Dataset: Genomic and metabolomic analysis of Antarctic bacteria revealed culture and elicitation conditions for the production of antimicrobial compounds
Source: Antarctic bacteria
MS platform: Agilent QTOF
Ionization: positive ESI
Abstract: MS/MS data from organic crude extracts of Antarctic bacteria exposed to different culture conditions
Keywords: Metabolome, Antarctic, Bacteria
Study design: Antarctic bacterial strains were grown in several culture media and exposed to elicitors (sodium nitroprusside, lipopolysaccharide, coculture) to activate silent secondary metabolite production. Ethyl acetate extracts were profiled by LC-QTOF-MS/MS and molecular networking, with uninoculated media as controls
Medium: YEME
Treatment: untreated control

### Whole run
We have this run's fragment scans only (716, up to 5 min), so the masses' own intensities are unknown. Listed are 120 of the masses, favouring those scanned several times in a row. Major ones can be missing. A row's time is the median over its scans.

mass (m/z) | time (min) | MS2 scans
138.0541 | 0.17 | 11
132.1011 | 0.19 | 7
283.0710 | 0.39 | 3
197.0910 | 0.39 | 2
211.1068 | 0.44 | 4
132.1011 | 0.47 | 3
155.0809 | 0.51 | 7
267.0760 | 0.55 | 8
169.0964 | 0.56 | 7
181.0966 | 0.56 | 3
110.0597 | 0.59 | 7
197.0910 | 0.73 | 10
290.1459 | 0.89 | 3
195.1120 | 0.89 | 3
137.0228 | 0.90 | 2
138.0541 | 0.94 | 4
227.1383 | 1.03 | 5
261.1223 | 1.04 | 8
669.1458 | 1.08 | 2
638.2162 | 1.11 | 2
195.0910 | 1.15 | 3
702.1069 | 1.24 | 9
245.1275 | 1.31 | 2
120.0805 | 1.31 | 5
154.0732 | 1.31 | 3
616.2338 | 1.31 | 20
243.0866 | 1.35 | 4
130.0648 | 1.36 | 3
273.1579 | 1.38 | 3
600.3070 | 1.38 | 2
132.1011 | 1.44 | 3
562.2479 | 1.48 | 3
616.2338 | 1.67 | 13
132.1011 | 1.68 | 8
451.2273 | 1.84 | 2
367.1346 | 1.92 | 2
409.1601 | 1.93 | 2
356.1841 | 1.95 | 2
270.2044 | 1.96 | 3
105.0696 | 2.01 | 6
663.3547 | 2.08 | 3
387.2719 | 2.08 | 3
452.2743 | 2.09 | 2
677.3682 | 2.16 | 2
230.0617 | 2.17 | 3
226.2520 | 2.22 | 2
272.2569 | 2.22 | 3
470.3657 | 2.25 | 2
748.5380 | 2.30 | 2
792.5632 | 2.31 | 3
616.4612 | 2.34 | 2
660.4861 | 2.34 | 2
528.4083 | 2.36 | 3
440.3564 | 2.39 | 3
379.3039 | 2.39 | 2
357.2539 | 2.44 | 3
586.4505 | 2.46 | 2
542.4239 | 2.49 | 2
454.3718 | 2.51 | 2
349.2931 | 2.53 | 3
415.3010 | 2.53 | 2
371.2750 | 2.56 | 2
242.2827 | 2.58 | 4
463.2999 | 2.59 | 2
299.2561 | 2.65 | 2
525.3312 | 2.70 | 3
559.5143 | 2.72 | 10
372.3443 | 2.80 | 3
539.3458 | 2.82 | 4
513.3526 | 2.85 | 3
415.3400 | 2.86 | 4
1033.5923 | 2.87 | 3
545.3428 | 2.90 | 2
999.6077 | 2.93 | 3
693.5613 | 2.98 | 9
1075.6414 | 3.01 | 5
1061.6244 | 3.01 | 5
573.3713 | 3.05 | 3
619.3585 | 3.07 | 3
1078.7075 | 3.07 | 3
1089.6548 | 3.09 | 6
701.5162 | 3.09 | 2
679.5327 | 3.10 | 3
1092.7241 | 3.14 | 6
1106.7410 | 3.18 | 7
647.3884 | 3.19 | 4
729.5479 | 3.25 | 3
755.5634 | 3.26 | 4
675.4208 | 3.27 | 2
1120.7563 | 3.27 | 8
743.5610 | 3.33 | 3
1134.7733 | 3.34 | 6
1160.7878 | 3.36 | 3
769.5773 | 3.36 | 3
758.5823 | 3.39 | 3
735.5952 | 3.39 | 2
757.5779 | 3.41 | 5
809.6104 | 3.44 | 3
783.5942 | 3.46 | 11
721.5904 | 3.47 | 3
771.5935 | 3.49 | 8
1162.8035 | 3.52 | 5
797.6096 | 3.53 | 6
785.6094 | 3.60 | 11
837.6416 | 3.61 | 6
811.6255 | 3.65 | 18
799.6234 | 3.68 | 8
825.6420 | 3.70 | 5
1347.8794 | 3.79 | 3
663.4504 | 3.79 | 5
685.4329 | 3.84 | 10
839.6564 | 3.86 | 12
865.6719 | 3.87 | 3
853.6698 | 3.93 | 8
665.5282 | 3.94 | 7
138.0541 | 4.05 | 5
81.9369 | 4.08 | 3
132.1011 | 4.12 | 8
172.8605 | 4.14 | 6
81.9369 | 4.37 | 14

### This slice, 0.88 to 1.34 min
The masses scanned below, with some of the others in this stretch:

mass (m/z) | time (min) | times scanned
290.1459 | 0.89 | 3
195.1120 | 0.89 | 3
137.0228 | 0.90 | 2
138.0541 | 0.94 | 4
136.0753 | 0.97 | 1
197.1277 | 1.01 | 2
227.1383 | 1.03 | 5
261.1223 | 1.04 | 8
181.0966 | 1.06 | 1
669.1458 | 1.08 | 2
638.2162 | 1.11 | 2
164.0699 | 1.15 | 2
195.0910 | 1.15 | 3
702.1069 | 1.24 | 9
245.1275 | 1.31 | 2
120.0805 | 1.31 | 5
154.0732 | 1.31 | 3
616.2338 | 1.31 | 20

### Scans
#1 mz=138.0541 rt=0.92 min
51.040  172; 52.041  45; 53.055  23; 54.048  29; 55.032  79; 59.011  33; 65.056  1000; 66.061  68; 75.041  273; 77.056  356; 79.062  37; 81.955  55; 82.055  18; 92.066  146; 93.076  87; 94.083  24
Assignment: Best ion formula, uncertain: C7H8NO2+. Some main peaks are unassigned, so the spectrum may be mixed.

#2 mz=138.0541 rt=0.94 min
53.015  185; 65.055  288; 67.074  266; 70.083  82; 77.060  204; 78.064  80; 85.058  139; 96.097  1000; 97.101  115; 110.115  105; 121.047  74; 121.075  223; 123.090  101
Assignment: Best ion formula, uncertain: C7H8NO2+. This scan alone may not settle the call.

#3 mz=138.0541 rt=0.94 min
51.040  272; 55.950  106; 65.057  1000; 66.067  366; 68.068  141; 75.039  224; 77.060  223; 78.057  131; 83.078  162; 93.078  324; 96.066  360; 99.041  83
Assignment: Best ion formula, uncertain: C7H8NO2+. Some main peaks are unassigned, so the spectrum may be mixed.

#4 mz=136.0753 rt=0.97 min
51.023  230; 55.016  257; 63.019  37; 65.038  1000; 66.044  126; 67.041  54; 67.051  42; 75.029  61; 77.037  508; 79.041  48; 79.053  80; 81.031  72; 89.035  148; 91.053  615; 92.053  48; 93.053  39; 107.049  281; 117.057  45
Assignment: The ion is C8H10NO+. May be an in-source fragment. (p = 1.00)

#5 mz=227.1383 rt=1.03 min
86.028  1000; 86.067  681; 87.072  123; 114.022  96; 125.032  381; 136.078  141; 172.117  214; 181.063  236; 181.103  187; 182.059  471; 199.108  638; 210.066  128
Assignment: Best ion formula, uncertain: C11H19N2O3+. This scan alone may not settle the call.

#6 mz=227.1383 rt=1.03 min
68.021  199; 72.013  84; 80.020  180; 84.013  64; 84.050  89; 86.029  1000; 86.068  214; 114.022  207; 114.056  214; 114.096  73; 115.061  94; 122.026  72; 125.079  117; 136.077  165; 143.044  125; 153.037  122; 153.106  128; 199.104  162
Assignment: Best ion formula, uncertain: C11H19N2O3+. This scan alone may not settle the call.

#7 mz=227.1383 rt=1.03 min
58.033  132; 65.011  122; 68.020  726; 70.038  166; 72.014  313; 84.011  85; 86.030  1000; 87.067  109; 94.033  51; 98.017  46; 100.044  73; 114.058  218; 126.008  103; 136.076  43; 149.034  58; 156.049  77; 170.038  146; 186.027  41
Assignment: Best ion formula, uncertain: C11H19N2O3+. This scan alone may not settle the call. Some main peaks are unassigned, so the spectrum may be mixed.

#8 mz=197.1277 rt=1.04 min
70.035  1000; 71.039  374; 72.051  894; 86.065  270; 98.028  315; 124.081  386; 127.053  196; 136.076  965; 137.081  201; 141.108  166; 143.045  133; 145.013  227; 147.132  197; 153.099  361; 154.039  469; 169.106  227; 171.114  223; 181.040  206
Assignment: The ion is C10H17N2O2+. This scan alone may not settle the call.

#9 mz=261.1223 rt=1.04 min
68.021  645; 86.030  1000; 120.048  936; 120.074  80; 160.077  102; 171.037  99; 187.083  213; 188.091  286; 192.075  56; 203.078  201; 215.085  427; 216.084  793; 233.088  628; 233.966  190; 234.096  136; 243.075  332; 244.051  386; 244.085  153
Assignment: Best ion formula, uncertain: C14H17N2O3+. This scan alone may not settle the call.

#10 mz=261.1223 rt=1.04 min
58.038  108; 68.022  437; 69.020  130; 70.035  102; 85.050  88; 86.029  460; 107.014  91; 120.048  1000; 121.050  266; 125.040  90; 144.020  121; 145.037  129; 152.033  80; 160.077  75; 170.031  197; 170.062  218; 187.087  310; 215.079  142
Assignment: The ion is C14H17N2O3+. This scan alone may not settle the call. Some main peaks are unassigned, so the spectrum may be mixed.

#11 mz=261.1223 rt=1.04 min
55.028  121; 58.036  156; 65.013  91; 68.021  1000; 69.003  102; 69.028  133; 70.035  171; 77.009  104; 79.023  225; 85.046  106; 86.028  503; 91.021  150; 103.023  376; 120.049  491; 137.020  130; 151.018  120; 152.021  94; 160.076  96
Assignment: The ion is C14H17N2O3+. This scan alone may not settle the call. Some main peaks are unassigned, so the spectrum may be mixed.

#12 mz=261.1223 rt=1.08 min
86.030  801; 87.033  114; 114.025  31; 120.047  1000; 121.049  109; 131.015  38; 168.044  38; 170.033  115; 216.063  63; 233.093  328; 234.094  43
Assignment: Best ion formula, uncertain: C14H17N2O3+. This scan alone may not settle the call.

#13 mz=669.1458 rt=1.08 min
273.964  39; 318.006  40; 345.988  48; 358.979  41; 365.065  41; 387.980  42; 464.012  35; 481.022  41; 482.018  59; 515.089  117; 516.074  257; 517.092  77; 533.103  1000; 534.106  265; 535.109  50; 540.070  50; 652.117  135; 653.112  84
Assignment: Formula candidates: C20H33N2O23+, score 0.11. Neutral losses: NH3 to 652.117.

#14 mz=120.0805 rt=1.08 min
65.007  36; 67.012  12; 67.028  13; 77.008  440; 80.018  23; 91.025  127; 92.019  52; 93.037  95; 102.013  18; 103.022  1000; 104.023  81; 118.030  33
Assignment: Best ion formula, uncertain: C8H10N+. Some main peaks are unassigned, so the spectrum may be mixed.

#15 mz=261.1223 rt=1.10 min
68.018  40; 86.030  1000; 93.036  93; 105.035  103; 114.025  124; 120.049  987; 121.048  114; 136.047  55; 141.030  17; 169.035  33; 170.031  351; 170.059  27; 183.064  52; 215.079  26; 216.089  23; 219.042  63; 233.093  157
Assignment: The ion is C14H17N2O3+. This scan alone may not settle the call. Some main peaks are unassigned, so the spectrum may be mixed.

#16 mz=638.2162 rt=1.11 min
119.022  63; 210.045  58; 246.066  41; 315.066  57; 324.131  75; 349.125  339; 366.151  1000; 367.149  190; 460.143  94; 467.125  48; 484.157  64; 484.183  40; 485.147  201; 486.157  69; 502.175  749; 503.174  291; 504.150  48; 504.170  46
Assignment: Formula candidates: C40H32NO7+, score 0.15.

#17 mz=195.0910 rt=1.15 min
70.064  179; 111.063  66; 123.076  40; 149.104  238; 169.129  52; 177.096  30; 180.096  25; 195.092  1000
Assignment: Best ion formula, uncertain: C13H11N2+. This scan alone may not settle the call.

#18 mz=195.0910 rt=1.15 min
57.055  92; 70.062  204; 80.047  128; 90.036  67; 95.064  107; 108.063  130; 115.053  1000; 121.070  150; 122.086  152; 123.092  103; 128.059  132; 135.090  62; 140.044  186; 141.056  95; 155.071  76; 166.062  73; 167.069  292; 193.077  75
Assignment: Best ion formula, uncertain: C13H11N2+. Some main peaks are unassigned, so the spectrum may be mixed.

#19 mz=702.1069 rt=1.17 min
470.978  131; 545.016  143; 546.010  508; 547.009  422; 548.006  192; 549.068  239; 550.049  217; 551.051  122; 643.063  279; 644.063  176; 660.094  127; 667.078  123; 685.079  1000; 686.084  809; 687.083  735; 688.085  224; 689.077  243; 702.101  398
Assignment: Formula candidates: C34H24NO16+, score 0.19. Neutral losses: NH3 to 685.079, C2H2O to 660.094.

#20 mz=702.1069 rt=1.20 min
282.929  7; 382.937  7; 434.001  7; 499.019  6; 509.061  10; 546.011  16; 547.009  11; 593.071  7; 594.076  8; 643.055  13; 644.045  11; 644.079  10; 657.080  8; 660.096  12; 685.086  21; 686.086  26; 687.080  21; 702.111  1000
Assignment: Neutral losses: NH3 to 685.086, C2H2O to 660.096.

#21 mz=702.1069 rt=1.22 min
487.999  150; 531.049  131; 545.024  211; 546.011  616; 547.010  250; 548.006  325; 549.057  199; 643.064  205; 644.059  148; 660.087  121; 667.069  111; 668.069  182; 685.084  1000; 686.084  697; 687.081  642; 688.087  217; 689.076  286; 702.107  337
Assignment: Formula candidates: C22H28N3O23+, score 0.23; C34H24NO16+, score 0.17. Neutral losses: NH3 to 685.084, H2O + NH3 to 667.069.

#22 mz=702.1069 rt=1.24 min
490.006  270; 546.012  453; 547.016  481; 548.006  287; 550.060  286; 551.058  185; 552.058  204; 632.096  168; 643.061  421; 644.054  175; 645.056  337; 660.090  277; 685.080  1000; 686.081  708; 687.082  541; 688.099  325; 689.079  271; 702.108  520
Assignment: Formula candidates: C22H28N3O23+, score 0.21; C34H24NO16+, score 0.17. Neutral losses: NH3 to 685.080.

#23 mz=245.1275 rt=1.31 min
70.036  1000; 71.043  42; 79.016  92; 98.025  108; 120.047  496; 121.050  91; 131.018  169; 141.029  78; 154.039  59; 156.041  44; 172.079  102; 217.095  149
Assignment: Best ion formula, uncertain: C14H17N2O2+. This scan alone may not settle the call.

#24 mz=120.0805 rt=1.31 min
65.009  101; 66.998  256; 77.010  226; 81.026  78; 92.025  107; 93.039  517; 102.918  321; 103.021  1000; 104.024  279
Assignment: Best ion formula, uncertain: C8H10N+.

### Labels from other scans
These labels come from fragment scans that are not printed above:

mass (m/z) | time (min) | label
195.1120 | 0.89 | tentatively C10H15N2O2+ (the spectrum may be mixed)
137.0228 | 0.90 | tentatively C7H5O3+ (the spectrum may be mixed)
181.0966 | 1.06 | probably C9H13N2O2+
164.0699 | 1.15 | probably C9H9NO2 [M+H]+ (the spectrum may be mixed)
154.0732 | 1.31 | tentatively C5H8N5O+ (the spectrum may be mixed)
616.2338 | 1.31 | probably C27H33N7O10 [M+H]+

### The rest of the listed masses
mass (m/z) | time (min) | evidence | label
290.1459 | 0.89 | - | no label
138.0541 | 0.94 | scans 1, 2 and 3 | tentatively C7H8NO2+ (the spectrum may be mixed)
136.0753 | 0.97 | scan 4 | C8H10NO+
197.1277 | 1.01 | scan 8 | probably C10H17N2O2+
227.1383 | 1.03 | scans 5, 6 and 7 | tentatively C11H19N2O3+
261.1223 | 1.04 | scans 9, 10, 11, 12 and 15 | tentatively C14H17N2O3+
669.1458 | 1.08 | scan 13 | no label
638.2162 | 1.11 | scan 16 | no label
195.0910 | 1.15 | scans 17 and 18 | tentatively C13H11N2+
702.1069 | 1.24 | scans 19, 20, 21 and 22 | no label
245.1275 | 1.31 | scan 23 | tentatively C14H17N2O2+
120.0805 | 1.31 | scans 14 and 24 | tentatively C8H10N+ (the spectrum may be mixed)